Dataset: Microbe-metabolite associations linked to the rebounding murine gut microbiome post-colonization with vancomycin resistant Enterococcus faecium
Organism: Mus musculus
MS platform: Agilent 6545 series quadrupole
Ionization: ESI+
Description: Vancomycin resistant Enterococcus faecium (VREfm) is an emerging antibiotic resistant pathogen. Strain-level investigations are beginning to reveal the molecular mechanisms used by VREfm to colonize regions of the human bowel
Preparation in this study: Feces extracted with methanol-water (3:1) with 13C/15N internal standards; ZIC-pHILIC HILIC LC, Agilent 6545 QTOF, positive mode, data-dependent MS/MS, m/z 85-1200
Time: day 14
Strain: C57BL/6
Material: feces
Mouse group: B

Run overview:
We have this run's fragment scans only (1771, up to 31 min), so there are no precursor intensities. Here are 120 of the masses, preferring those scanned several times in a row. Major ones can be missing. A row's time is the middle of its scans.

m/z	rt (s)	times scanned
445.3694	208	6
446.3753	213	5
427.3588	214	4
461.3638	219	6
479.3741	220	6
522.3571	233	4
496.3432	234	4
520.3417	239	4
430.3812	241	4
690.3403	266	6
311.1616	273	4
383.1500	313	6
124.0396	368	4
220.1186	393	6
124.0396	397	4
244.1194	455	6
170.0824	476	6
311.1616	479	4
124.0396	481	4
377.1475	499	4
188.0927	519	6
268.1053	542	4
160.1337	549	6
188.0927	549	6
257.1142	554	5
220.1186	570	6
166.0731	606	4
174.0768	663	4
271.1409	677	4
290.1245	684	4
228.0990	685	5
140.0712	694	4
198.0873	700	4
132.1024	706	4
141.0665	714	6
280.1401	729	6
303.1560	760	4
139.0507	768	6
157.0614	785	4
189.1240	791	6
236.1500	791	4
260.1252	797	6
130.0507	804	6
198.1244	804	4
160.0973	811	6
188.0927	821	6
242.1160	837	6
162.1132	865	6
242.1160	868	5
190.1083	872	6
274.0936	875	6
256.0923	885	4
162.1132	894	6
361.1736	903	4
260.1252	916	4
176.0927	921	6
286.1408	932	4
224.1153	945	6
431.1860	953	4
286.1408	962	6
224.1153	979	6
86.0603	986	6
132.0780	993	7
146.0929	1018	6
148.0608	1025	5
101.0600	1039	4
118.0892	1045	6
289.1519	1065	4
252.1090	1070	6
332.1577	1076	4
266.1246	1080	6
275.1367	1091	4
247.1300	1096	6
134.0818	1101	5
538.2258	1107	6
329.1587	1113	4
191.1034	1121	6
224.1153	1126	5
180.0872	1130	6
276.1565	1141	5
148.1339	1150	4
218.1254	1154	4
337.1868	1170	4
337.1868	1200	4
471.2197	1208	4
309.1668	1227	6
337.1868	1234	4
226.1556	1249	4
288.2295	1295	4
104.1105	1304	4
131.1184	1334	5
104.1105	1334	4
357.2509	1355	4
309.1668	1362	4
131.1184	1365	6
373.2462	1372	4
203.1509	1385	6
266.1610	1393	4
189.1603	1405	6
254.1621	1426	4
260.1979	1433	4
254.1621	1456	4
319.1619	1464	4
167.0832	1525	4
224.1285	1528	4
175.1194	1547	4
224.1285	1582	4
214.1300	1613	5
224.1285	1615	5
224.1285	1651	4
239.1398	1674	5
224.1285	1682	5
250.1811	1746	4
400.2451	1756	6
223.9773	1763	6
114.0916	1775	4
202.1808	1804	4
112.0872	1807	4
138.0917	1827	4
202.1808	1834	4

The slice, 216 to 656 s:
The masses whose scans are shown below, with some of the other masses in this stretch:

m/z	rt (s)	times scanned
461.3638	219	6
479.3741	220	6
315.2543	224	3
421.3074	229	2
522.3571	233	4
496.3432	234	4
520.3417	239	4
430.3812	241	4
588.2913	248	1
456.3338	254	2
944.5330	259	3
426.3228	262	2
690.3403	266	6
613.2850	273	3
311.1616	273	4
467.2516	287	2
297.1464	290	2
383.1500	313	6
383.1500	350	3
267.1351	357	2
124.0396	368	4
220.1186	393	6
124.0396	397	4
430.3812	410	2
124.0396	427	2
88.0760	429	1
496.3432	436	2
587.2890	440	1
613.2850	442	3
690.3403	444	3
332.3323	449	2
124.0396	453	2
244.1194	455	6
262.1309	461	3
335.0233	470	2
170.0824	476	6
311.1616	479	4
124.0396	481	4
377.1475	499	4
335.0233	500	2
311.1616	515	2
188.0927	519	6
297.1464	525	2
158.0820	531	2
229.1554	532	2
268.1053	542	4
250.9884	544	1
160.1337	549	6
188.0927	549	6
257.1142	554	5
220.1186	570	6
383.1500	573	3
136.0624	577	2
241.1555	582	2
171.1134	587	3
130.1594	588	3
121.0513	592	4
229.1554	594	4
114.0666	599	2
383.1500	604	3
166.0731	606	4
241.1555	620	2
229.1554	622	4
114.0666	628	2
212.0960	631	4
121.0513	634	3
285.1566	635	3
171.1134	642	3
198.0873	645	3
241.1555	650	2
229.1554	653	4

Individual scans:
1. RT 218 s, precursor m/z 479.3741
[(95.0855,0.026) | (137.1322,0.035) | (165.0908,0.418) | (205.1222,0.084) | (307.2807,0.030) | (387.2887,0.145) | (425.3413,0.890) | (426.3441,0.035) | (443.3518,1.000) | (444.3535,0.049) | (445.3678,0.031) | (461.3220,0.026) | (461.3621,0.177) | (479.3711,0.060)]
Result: [M+H]+ of C29H50O5; a weak lead is Cc1c(C)c2c(c(C)c1O)CCC(C)(CCCC(C)CCCC(C)(O)CCC(O)C(C)(C)O)O2 or something close to it. Estimated probability 0.50.
Peaks: m/z 479.3711 C29H51O5+ (precursor) | m/z 461.3621 C29H49O4+ loss of H2O | m/z 443.3518 C29H47O3+ loss of 2 H2O | m/z 425.3413 C29H45O2+ loss of 3 H2O | m/z 205.1222 C13H17O2+ | m/z 165.0908 C10H13O2+
Structure candidates for C29H50O5 [M+H]+, most likely first: Cc1c(C)c2c(c(C)c1O)CCC(C)(CCCC(C)CCCC(C)(O)CCC(O)C(C)(C)O)O2, p=0.18 | Cc1c(C)c2c(c(C)c1O)CCC(C)(CCCC(CO)CCCC(CO)CCCC(C)CO)O2, p=0.10 | CCC(O)C(O)CCC(C)(O)CCCC(C)CCCC1(C)CCc2c(C)c(O)c(C)c(C)c2O1, p=0.10 | not listed, p=0.62

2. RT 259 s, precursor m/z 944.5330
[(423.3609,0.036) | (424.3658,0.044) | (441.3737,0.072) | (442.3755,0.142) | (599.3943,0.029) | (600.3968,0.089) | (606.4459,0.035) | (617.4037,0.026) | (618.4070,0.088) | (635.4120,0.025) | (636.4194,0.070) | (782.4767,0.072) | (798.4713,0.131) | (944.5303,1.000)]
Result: Precursor loses C6H10O4 to 798.4713, C6H10O5 to 782.4767.

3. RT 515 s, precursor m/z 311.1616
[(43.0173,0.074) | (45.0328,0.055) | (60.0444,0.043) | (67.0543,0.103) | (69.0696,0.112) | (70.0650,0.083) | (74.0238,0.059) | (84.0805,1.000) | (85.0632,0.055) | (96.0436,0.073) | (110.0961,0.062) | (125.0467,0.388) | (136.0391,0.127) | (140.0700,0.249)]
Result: Likely formula C15H22N2O5 ([M+H]+, ion C15H23N2O5+). Estimated probability 0.89. Likely class: Carboxylic acids and derivatives.
Peaks: m/z 140.0700 C7H10NO2+ loss of C8H13NO3 | m/z 136.0391 C7H6NO2+ loss of C8H17NO3 | m/z 125.0467 C6H7NO2+• | m/z 110.0961 C7H12N+ | m/z 96.0436 C5H6NO+ | m/z 84.0805 C5H10N+ | m/z 74.0238 C2H4NO2+ | m/z 70.0650 C4H8N+ | m/z 69.0696 C5H9+ | m/z 67.0543 C5H7+ | m/z 60.0444 C2H6NO+ | m/z 45.0328 C2H5O+ | m/z 43.0173 C2H3O+
Structure candidates for C15H22N2O5 [M+H]+, most likely first: COc1c(C)n(CCCCC(NC(C)=O)C(=O)O)ccc1=O (in silico), p=0.10 | COc1cn(CCCCC(NC(C)=O)C(=O)O)c(C)cc1=O (in silico), p=0.03 | not listed, p=0.87

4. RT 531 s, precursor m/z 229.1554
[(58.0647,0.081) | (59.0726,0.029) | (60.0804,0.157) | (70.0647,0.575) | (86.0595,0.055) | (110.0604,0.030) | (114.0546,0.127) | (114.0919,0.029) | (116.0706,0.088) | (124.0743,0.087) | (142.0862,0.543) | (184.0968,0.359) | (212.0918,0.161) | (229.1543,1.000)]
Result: [M]+ of C11H21N2O3, probably Tmap, CC(C(=O)N1CCCC1C(=O)[O-])[N+](C)(C)C. Estimated probability 0.77. Likely class: Carboxylic acids and derivatives.
Peaks: m/z 229.1543 C11H21N2O3+ (precursor) | m/z 184.0968 C9H14NO3+ loss of C2H7N | m/z 142.0862 C7H12NO2+ loss of C4H9NO | m/z 116.0706 C5H10NO2+ loss of C6H11NO | m/z 114.0919 C6H12NO+ loss of C5H9NO2 | m/z 114.0546 C5H8NO2+ loss of C6H13NO | m/z 110.0604 C6H8NO+ loss of C5H13NO2 | m/z 86.0595 C4H8NO+ loss of C7H13NO2 | m/z 70.0647 C4H8N+ pyrrolinium (proline/pyrrolidine immonium) | m/z 60.0804 C3H10N+ protonated trimethylamine | m/z 58.0647 C3H8N+ loss of C8H13NO3
Structure candidates for C11H20N2O3 [M]+, most likely first: Tmap, CC(C(=O)N1CCCC1C(=O)[O-])[N+](C)(C)C, p=0.77 | not listed, p=0.23

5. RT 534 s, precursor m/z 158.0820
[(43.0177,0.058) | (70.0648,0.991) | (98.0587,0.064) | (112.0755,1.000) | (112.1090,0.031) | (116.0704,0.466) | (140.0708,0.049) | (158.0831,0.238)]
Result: [M+H]+ of C7H11NO3, probably N-acetylproline, CC(=O)N1CCCC1C(=O)O. Estimated probability 0.82. Likely class: Carboxylic acids and derivatives.
Peaks: m/z 140.0708 C7H10NO2+ loss of H2O | m/z 116.0704 C5H10NO2+ loss of C2H2O | m/z 112.0755 C6H10NO+ loss of CH2O2 | m/z 70.0648 C4H8N+ pyrrolinium (proline/pyrrolidine immonium) | m/z 43.0177 C2H3O+ loss of C5H9NO2
Structure candidates for C7H11NO3 [M+H]+, most likely first: N-acetylproline, CC(=O)N1CCCC1C(=O)O, p=0.82 | not listed, p=0.18

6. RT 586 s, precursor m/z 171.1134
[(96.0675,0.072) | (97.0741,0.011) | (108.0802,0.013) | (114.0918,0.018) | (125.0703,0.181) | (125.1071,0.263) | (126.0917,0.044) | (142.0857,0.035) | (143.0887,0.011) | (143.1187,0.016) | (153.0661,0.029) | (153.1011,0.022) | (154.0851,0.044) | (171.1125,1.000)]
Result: The ion is C8H15N2O2+. Estimated probability 1.00.
Peaks: m/z 171.1125 C8H15N2O2+ (precursor) | m/z 154.0851 C8H12NO2+ loss of NH3 | m/z 153.1011 C8H13N2O+ loss of H2O | m/z 142.0857 C7H12NO2+ loss of CH3N | m/z 126.0917 C7H12NO+ loss of CH3NO | m/z 125.1071 C7H13N2+ loss of CH2O2 | m/z 125.0703 C6H9N2O+ loss of C2H6O | m/z 114.0918 C6H12NO+ loss of C2H3NO | m/z 108.0802 C7H10N+ loss of CH5NO2
Structure candidates for C8H14N2O2 [M+H]+, most likely first: O=C(O)C1CC2CCCNC2N1, p=0.08 | O=C(O)C1CN2CCCC2CN1, p=0.03 | not listed, p=0.89

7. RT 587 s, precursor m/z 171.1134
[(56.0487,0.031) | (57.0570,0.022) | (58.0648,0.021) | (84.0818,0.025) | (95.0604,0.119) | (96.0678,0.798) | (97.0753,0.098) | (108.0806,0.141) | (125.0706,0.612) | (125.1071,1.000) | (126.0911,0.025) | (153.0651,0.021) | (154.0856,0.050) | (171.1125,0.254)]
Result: Likely formula C8H14N2O2 ([M+H]+, ion C8H15N2O2+). Estimated probability 0.98. Likely class: Carboxylic acids and derivatives.
Peaks: m/z 171.1125 C8H15N2O2+ (precursor) | m/z 154.0856 C8H12NO2+ loss of NH3 | m/z 125.1071 C7H13N2+ loss of CH2O2 | m/z 125.0706 C6H9N2O+ loss of C2H6O | m/z 108.0806 C7H10N+ loss of CH5NO2 | m/z 97.0753 C5H9N2+ loss of C3H6O2 | m/z 95.0604 C5H7N2+ loss of C3H8O2

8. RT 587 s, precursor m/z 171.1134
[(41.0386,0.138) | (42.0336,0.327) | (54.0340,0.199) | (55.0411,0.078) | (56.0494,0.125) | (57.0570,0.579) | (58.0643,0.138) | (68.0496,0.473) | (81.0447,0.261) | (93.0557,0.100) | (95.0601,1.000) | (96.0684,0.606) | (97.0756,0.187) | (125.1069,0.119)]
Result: The ion is C8H15N2O2+. Estimated probability 0.99.
Peaks: m/z 125.1069 C7H13N2+ loss of CH2O2 | m/z 97.0756 C5H9N2+ loss of C3H6O2 | m/z 95.0601 C5H7N2+ loss of C3H8O2 | m/z 81.0447 C4H5N2+ loss of C4H10O2 | m/z 68.0496 C4H6N+ loss of C4H9NO2 | m/z 58.0643 C3H8N+ loss of C5H7NO2 | m/z 56.0494 C3H6N+ loss of C5H9NO2 | m/z 54.0340 C3H4N+ loss of C5H11NO2 | m/z 42.0336 C2H4N+ loss of C6H11NO2 | m/z 41.0386 C3H5+ loss of C5H10N2O2

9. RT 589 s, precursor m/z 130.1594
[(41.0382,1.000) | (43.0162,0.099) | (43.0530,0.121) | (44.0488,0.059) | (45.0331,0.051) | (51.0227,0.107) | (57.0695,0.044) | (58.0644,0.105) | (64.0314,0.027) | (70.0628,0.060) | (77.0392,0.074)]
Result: The ion is C8H20N+. Estimated probability 1.00. Likely class: Organonitrogen compounds.
Peaks: m/z 58.0644 C3H8N+ loss of C5H12 | m/z 57.0695 C4H9+ loss of C4H11N | m/z 44.0488 C2H6N+ loss of C6H14 | m/z 41.0382 C3H5+

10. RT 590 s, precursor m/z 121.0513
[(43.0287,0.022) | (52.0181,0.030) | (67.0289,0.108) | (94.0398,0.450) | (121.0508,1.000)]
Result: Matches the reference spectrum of Purine. Formula C5H4N4, ion [M+H]+, structure c1ncc2nc[nH]c2n1. No standard was run, so an isomer is possible.
Peaks: m/z 121.0508 C5H5N4+ (precursor) | m/z 94.0398 C4H4N3+ loss of HCN | m/z 67.0289 C3H3N2+ loss of C2H2N2 | m/z 52.0181 C3H2N+ loss of C2H3N3

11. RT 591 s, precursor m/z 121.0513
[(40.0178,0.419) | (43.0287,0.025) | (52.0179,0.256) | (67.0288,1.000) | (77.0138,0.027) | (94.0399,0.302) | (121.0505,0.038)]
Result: [M+H]+, C5H4N4, c1ncc2nc[nH]c2n1, Purine [level 2]. Belongs to Imidazopyrimidines.
Peaks: m/z 121.0505 C5H5N4+ (precursor) | m/z 94.0399 C4H4N3+ loss of HCN | m/z 67.0288 C3H3N2+ loss of C2H2N2 | m/z 52.0179 C3H2N+ loss of C2H3N3 | m/z 40.0178 C2H2N+ loss of C3H3N3

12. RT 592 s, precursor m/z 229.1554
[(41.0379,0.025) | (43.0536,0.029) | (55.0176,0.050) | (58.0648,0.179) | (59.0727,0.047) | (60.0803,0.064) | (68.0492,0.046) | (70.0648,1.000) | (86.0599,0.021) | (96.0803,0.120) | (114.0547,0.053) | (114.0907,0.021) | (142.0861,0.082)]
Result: The ion is C11H21N2O3+. Estimated probability 0.99.
Peaks: m/z 142.0861 C7H12NO2+ loss of C4H9NO | m/z 114.0547 C5H8NO2+ loss of C6H13NO | m/z 96.0803 C6H10N+ loss of C5H11NO3 | m/z 70.0648 C4H8N+ loss of C7H13NO3 | m/z 68.0492 C4H6N+ loss of C7H15NO3 | m/z 60.0803 C3H10N+ loss of C8H11NO3 | m/z 58.0648 C3H8N+ loss of C8H13NO3 | m/z 55.0176 C3H3O+ loss of C8H18N2O2

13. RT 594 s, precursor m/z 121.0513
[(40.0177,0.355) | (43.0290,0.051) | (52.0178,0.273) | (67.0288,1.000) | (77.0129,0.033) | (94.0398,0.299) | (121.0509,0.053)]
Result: [M+H]+ of Purine (C5H4N4); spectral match. c1ncc2nc[nH]c2n1.
Peaks: m/z 121.0509 C5H5N4+ (precursor) | m/z 94.0398 C4H4N3+ loss of HCN | m/z 67.0288 C3H3N2+ loss of C2H2N2 | m/z 52.0178 C3H2N+ loss of C2H3N3 | m/z 40.0177 C2H2N+ loss of C3H3N3

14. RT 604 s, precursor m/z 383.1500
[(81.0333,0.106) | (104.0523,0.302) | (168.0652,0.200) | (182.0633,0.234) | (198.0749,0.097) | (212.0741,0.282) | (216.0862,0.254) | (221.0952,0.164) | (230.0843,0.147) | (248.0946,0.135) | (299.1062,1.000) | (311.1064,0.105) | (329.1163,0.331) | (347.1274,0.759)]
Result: Likely formula C14H26N2O8S ([M+H]+, ion C14H27N2O8S+). Estimated probability 0.97. Likely class: Carboxylic acids and derivatives.
Peaks: m/z 347.1274 C14H23N2O6S+ loss of 2 H2O | m/z 329.1163 C14H21N2O5S+ loss of 3 H2O | m/z 311.1064 C14H19N2O4S+ | m/z 299.1062 C13H19N2O4S+ | m/z 248.0946 C10H18NO4S+ loss of C4H9NO4 | m/z 230.0843 C10H16NO3S+ loss of C4H11NO5 | m/z 221.0952 C8H17N2O3S+ loss of C6H10O5 | m/z 216.0862 C9H14NO5+ loss of C5H13NO3S | m/z 198.0749 C9H12NO4+ | m/z 182.0633 C9H12NOS+ | m/z 168.0652 C8H10NO3+ | m/z 104.0523 C4H10NS+ | m/z 81.0333 C5H5O+
Structure candidates for C14H26N2O8S [M+H]+, most likely first: CSCCC(NCC(=O)C(O)C(O)C(O)CO)C(=O)NC(C)C(=O)O (in silico), p=0.09 | CSCCC(NC(=O)C(C)NCC(=O)C(O)C(O)C(O)CO)C(=O)O (in silico), p=0.03 | not listed, p=0.88

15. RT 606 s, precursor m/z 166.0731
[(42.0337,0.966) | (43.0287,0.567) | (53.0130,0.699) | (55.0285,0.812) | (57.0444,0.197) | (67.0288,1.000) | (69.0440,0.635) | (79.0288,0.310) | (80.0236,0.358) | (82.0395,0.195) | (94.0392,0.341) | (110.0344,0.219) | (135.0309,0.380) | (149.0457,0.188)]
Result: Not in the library, but it fragments like 1-Methylxanthine (Cn1c(=O)[nH]c2[nH]cnc2c1=O) offset by -0.9840 = +HN -O. Likely C6H7N5O, observed as [M+H]+. The scaffold is a hypothesis.
Peaks: m/z 149.0457 C6H5N4O+ loss of NH3 | m/z 110.0344 C4H4N3O+ loss of C2H4N2 | m/z 94.0392 C4H4N3+ loss of C2H4N2O | m/z 82.0395 C3H4N3+ loss of C3H4N2O | m/z 80.0236 C3H2N3+ loss of C3H6N2O | m/z 79.0288 C4H3N2+ loss of C2H5N3O | m/z 69.0440 C3H5N2+ loss of C3H3N3O | m/z 67.0288 C3H3N2+ loss of C3H5N3O | m/z 55.0285 C2H3N2+ loss of C4H5N3O | m/z 53.0130 C2HN2+ loss of C4H7N3O | m/z 42.0337 C2H4N+ loss of C4H4N4O

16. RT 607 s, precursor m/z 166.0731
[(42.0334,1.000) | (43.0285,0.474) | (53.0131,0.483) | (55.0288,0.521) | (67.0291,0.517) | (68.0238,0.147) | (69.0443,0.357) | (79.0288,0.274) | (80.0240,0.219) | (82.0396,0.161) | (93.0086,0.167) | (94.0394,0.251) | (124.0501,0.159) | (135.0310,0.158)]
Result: Likely formula C6H7N5O ([M+H]+, ion C6H8N5O+). Estimated probability 0.99. Likely class: Imidazopyrimidines.
Peaks: m/z 124.0501 C5H6N3O+ loss of CH2N2 | m/z 94.0394 C4H4N3+ loss of C2H4N2O | m/z 93.0086 C4HN2O+ loss of C2H7N3 | m/z 82.0396 C3H4N3+ loss of C3H4N2O | m/z 80.0240 C3H2N3+ loss of C3H6N2O | m/z 79.0288 C4H3N2+ loss of C2H5N3O | m/z 69.0443 C3H5N2+ loss of C3H3N3O | m/z 67.0291 C3H3N2+ loss of C3H5N3O | m/z 55.0288 C2H3N2+ loss of C4H5N3O | m/z 53.0131 C2HN2+ loss of C4H7N3O | m/z 42.0334 C2H4N+ loss of C4H4N4O
Structure candidates for C6H7N5O [M+H]+, most likely first: 7-MeG, Cn1cnc2nc(N)nc(O)c21, p=0.27 | 9-Methylguanine, Cn1cnc2c(O)nc(N)nc21, p=0.22 | not listed, p=0.51

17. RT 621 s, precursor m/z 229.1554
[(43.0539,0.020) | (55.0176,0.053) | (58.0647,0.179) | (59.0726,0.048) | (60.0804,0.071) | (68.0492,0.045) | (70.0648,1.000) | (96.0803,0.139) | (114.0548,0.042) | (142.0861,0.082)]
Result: The ion is C11H21N2O3+. Estimated probability 0.99. Likely class: Carboxylic acids and derivatives.
Peaks: m/z 142.0861 C7H12NO2+ loss of C4H9NO | m/z 114.0548 C5H8NO2+ loss of C6H13NO | m/z 96.0803 C6H10N+ loss of C5H11NO3 | m/z 70.0648 C4H8N+ loss of C7H13NO3 | m/z 68.0492 C4H6N+ loss of C7H15NO3 | m/z 60.0804 C3H10N+ loss of C8H11NO3 | m/z 58.0647 C3H8N+ loss of C8H13NO3 | m/z 55.0176 C3H3O+ loss of C8H18N2O2

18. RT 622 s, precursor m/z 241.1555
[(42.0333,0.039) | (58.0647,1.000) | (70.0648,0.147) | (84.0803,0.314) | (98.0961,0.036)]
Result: The ion is C12H21N2O3+. Estimated probability 1.00. Likely class: Carboxylic acids and derivatives.
Peaks: m/z 84.0803 C5H10N+ loss of C7H11NO3 | m/z 70.0648 C4H8N+ loss of C8H13NO3 | m/z 58.0647 C3H8N+ loss of C9H13NO3

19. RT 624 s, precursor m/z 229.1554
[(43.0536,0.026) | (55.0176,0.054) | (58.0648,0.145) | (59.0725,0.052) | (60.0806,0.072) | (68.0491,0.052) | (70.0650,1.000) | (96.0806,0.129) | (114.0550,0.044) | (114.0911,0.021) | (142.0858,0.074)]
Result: The ion is C11H21N2O3+. Estimated probability 0.99.
Peaks: m/z 142.0858 C7H12NO2+ loss of C4H9NO | m/z 114.0550 C5H8NO2+ loss of C6H13NO | m/z 96.0806 C6H10N+ loss of C5H11NO3 | m/z 70.0650 C4H8N+ loss of C7H13NO3 | m/z 68.0491 C4H6N+ loss of C7H15NO3 | m/z 60.0806 C3H10N+ loss of C8H11NO3 | m/z 58.0648 C3H8N+ loss of C8H13NO3 | m/z 55.0176 C3H3O+ loss of C8H18N2O2

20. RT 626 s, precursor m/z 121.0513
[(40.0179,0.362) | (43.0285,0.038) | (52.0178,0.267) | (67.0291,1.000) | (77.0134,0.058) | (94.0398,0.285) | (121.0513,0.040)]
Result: Level 2: Purine | C5H4N4 | [M+H]+ | c1ncc2nc[nH]c2n1. Belongs to Imidazopyrimidines.
Peaks: m/z 121.0513 C5H5N4+ (precursor) | m/z 94.0398 C4H4N3+ loss of HCN | m/z 67.0291 C3H3N2+ loss of C2H2N2 | m/z 52.0178 C3H2N+ loss of C2H3N3 | m/z 40.0179 C2H2N+ loss of C3H3N3

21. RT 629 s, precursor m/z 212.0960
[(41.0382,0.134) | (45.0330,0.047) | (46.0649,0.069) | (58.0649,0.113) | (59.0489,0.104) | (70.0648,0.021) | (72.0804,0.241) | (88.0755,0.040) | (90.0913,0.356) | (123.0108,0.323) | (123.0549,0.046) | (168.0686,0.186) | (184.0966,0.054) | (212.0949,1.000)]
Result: The ion is C7H18NO4S+. Estimated probability 1.00. Likely class: Organic sulfonic acids and derivatives.
Peaks: m/z 212.0949 C7H18NO4S+ (precursor) | m/z 168.0686 C5H14NO3S+ loss of C2H4O | m/z 123.0108 C3H7O3S+ loss of C4H11NO | m/z 90.0913 C4H12NO+ loss of C3H6O3S | m/z 88.0755 C4H10NO+ loss of C3H8O3S | m/z 72.0804 C4H10N+ loss of C3H8O4S | m/z 70.0648 C4H8N+ | m/z 59.0489 C3H7O+ loss of C4H11NO3S | m/z 58.0649 C3H8N+ loss of C4H10O4S | m/z 46.0649 C2H8N+ loss of C5H10O4S | m/z 45.0330 C2H5O+ loss of C5H13NO3S | m/z 41.0382 C3H5+

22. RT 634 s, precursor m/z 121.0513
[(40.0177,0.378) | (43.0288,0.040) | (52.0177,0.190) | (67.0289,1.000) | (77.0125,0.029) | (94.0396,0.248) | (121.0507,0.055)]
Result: [M+H]+, C5H4N4, c1ncc2nc[nH]c2n1, Purine [level 2]. Compound class: Imidazopyrimidines.
Peaks: m/z 121.0507 C5H5N4+ (precursor) | m/z 94.0396 C4H4N3+ loss of HCN | m/z 67.0289 C3H3N2+ loss of C2H2N2 | m/z 52.0177 C3H2N+ loss of C2H3N3 | m/z 40.0177 C2H2N+ loss of C3H3N3

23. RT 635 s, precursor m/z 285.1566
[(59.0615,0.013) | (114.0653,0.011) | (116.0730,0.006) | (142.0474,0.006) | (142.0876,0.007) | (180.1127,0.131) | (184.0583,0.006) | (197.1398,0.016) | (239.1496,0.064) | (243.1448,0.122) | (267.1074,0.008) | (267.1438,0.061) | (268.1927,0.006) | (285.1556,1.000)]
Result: Likely formula C12H20N4O4 ([M+H]+, ion C12H21N4O4+). Estimated probability 0.92. Likely class: Carboxylic acids and derivatives.
Peaks: m/z 285.1556 C12H21N4O4+ (precursor) | m/z 267.1438 C12H19N4O3+ loss of H2O | m/z 243.1448 C10H19N4O3+ loss of C2H2O | m/z 239.1496 C11H19N4O2+ loss of CH2O2 | m/z 197.1398 C9H17N4O+ loss of C3H4O3 | m/z 180.1127 C9H14N3O+ loss of C3H7NO3 | m/z 114.0653 C4H8N3O+ loss of C8H13NO3

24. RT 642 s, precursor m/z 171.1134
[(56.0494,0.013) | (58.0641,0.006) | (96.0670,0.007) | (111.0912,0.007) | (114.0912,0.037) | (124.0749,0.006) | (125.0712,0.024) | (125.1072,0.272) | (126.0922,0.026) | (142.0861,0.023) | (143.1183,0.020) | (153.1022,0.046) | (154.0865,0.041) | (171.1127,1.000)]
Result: The ion is C8H15N2O2+. Estimated probability 1.00. Likely class: Carboxylic acids and derivatives.
Peaks: m/z 171.1127 C8H15N2O2+ (precursor) | m/z 154.0865 C8H12NO2+ loss of NH3 | m/z 153.1022 C8H13N2O+ loss of H2O | m/z 143.1183 C7H15N2O+ loss of CO | m/z 142.0861 C7H12NO2+ loss of CH3N | m/z 125.1072 C7H13N2+ loss of CH2O2 | m/z 125.0712 C6H9N2O+ loss of C2H6O | m/z 114.0912 C6H12NO+ loss of C2H3NO | m/z 56.0494 C3H6N+ loss of C5H9NO2
Structure candidates for C8H14N2O2 [M+H]+, most likely first: O=C(O)C1CC2CCCNC2N1, p=0.08 | O=C(O)C1CN2CCCC2CN1, p=0.03 | not listed, p=0.89

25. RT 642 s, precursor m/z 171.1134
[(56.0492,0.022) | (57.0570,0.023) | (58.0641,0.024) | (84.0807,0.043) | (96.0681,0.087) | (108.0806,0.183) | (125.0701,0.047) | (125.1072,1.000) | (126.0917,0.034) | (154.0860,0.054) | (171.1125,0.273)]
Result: Likely formula C8H14N2O2 ([M+H]+, ion C8H15N2O2+). Estimated probability 0.89. Likely class: Carboxylic acids and derivatives.
Peaks: m/z 171.1125 C8H15N2O2+ (precursor) | m/z 154.0860 C8H12NO2+ loss of NH3 | m/z 125.1072 C7H13N2+ loss of CH2O2 | m/z 125.0701 C6H9N2O+ loss of C2H6O | m/z 108.0806 C7H10N+ loss of CH5NO2 | m/z 84.0807 C5H10N+ loss of C3H5NO2

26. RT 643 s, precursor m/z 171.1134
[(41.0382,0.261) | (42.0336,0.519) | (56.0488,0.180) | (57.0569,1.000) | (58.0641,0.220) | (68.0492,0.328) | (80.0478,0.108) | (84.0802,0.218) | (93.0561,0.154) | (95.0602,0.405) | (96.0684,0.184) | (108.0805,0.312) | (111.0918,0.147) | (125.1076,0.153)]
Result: The ion is C8H15N2O2+. Estimated probability 0.99.
Peaks: m/z 125.1076 C7H13N2+ loss of CH2O2 | m/z 111.0918 C6H11N2+ loss of C2H4O2 | m/z 108.0805 C7H10N+ loss of CH5NO2 | m/z 95.0602 C5H7N2+ loss of C3H8O2 | m/z 93.0561 C6H7N+• | m/z 84.0802 C5H10N+ loss of C3H5NO2 | m/z 68.0492 C4H6N+ loss of C4H9NO2 | m/z 58.0641 C3H8N+ loss of C5H7NO2 | m/z 56.0488 C3H6N+ loss of C5H9NO2 | m/z 42.0336 C2H4N+ loss of C6H11NO2 | m/z 41.0382 C3H5+ loss of C5H10N2O2

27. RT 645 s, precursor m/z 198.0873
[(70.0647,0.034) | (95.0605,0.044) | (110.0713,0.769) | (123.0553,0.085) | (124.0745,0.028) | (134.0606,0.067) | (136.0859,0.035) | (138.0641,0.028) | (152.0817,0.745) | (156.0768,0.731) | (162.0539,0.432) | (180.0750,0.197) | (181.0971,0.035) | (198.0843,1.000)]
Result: [M+H]+ of C8H11N3O3. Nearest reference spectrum N-Acetylhistidine, CC(=O)NC(Cc1c[nH]cn1)C(=O)O; the fit is partial, so an isomer is as likely. (Carboxylic acids and derivatives).
Peaks: m/z 156.0768 C6H10N3O2+ loss of C2H2O | m/z 152.0817 C7H10N3O+ loss of CH2O2 | m/z 110.0713 C5H8N3+ loss of C3H4O3 | m/z 95.0605 C5H7N2+ loss of C3H5NO3

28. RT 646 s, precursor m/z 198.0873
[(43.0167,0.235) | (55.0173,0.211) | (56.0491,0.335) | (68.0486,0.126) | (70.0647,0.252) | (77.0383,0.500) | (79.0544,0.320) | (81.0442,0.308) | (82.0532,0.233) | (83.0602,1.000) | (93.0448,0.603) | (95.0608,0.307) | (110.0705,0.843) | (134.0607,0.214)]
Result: C8H11N3O3, [M+H]+: N-Acetylhistidine or an isomer (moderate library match). CC(=O)NC(Cc1c[nH]cn1)C(=O)O.
Peaks: m/z 110.0705 C5H8N3+ loss of C3H4O3 | m/z 95.0608 C5H7N2+ loss of C3H5NO3 | m/z 93.0448 C5H5N2+ loss of C3H7NO3 | m/z 83.0602 C4H7N2+ loss of C4H5NO3 | m/z 81.0442 C4H5N2+ loss of C4H7NO3 | m/z 68.0486 C4H6N+ loss of C4H6N2O3 | m/z 56.0491 C3H6N+ loss of C5H6N2O3

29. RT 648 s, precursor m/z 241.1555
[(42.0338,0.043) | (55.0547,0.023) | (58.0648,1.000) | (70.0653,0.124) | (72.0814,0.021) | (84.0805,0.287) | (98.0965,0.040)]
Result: The ion is C12H21N2O3+. Estimated probability 1.00. Likely class: Carboxylic acids and derivatives.
Peaks: m/z 84.0805 C5H10N+ loss of C7H11NO3 | m/z 70.0653 C4H8N+ loss of C8H13NO3 | m/z 58.0648 C3H8N+ loss of C9H13NO3 | m/z 42.0338 C2H4N+ loss of C10H17NO3

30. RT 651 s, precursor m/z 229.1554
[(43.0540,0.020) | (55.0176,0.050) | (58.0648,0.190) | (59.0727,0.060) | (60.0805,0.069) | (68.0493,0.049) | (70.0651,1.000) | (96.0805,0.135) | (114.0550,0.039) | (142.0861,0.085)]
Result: The ion is C11H21N2O3+. Estimated probability 0.99.
Peaks: m/z 142.0861 C7H12NO2+ loss of C4H9NO | m/z 96.0805 C6H10N+ loss of C5H11NO3 | m/z 70.0651 C4H8N+ loss of C7H13NO3 | m/z 68.0493 C4H6N+ loss of C7H15NO3 | m/z 60.0805 C3H10N+ loss of C8H11NO3 | m/z 58.0648 C3H8N+ loss of C8H13NO3 | m/z 55.0176 C3H3O+ loss of C8H18N2O2

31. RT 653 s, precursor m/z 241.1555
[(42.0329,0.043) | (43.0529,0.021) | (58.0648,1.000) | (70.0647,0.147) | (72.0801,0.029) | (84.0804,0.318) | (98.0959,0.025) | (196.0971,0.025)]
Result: The ion is C12H21N2O3+. Estimated probability 1.00. Likely class: Carboxylic acids and derivatives.
Peaks: m/z 84.0804 C5H10N+ loss of C7H11NO3 | m/z 70.0647 C4H8N+ loss of C8H13NO3 | m/z 58.0648 C3H8N+ loss of C9H13NO3 | m/z 42.0329 C2H4N+ loss of C10H17NO3

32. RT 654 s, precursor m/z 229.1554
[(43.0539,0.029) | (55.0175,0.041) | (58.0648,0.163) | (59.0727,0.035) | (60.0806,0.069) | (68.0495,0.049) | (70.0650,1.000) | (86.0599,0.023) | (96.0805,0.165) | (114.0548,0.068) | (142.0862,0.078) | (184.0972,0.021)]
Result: The ion is C11H21N2O3+. Estimated probability 0.99. Likely class: Carboxylic acids and derivatives.
Peaks: m/z 142.0862 C7H12NO2+ loss of C4H9NO | m/z 114.0548 C5H8NO2+ loss of C6H13NO | m/z 96.0805 C6H10N+ loss of C5H11NO3 | m/z 70.0650 C4H8N+ loss of C7H13NO3 | m/z 68.0495 C4H6N+ loss of C7H15NO3 | m/z 60.0806 C3H10N+ loss of C8H11NO3 | m/z 58.0648 C3H8N+ loss of C8H13NO3 | m/z 55.0175 C3H3O+ loss of C8H18N2O2

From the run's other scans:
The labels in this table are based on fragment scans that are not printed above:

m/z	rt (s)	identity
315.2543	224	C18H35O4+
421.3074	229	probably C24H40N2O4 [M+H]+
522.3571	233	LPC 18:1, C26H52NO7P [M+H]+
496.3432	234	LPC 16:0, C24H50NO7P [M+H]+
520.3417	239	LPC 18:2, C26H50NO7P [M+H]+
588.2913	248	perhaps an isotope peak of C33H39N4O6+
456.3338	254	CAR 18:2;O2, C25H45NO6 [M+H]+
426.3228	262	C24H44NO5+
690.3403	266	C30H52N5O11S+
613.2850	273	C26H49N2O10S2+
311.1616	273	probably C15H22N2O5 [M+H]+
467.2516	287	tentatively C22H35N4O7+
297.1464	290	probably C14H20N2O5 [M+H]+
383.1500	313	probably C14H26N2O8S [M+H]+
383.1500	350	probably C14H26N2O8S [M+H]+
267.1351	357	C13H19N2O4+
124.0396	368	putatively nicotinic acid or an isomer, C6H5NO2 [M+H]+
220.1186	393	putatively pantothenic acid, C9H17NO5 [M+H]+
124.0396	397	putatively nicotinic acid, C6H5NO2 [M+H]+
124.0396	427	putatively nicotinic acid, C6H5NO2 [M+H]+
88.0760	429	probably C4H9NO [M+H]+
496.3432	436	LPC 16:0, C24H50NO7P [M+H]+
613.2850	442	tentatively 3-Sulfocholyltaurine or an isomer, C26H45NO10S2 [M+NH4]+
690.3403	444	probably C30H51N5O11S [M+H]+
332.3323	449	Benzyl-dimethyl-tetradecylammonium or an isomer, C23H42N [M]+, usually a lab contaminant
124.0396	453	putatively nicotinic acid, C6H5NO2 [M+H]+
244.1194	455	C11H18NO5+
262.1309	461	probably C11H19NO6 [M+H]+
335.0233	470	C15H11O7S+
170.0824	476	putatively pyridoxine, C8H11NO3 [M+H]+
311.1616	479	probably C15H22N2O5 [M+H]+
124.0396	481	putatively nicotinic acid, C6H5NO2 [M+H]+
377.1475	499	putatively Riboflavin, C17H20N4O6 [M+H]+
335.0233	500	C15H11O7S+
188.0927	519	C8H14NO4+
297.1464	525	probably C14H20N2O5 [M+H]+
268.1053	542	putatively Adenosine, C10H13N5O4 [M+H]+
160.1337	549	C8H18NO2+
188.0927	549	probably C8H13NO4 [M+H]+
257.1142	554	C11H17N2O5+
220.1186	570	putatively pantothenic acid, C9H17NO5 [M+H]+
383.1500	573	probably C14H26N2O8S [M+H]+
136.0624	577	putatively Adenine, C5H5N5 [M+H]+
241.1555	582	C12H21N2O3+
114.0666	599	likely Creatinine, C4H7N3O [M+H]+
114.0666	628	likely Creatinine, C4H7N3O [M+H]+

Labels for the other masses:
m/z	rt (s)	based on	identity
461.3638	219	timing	probably [M+H-H2O]+ of the molecule that gives 479.3741 (C29H50O5)
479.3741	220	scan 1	tentatively Cc1c(C)c2c(c(C)c1O)CCC(C)(CCCC(C)CCCC(C)(O)CCC(O)C(C)(C)O)O2 or an isomer, C29H50O5 [M+H]+
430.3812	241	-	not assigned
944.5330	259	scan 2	not assigned
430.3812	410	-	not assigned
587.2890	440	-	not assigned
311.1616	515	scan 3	probably C15H22N2O5 [M+H]+
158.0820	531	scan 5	likely N-acetylproline, C7H11NO3 [M+H]+
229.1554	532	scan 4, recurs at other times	likely Tmap, C11H21N2O3 [M]+ (perhaps background, or a peak's tail)
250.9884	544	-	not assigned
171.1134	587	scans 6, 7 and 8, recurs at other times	probably C8H14N2O2 [M+H]+ (perhaps background, or a peak's tail)
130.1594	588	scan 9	C8H20N+
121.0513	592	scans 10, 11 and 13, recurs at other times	putatively Purine, C5H4N4 [M+H]+ (perhaps background, or a peak's tail)
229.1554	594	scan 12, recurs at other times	C11H21N2O3+ (perhaps background, or a peak's tail)
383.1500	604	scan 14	probably C14H26N2O8S [M+H]+
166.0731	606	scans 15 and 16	probably C6H7N5O [M+H]+
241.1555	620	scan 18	C12H21N2O3+
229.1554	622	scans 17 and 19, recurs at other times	C11H21N2O3+ (perhaps background, or a peak's tail)
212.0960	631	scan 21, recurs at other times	C7H18NO4S+ (perhaps background, or a peak's tail)
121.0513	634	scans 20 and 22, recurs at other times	putatively Purine, C5H4N4 [M+H]+ (perhaps background, or a peak's tail)
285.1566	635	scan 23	probably C12H20N4O4 [M+H]+
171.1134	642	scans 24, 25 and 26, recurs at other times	probably C8H14N2O2 [M+H]+ (perhaps background, or a peak's tail)
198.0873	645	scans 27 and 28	tentatively N-Acetylhistidine or an isomer, C8H11N3O3 [M+H]+
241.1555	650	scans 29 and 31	C12H21N2O3+
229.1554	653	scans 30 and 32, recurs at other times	C11H21N2O3+ (perhaps background, or a peak's tail)

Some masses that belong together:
- At 220 s, 2 masses probably come from one molecule, tentatively Cc1c(C)c2c(c(C)c1O)CCC(C)(CCCC(C)CCCC(C)(O)CCC(O)C(C)(C)O)O2 or an isomer (C29H50O5): 479.3741 [M+H]+ and 461.3638 [M+H-H2O]+.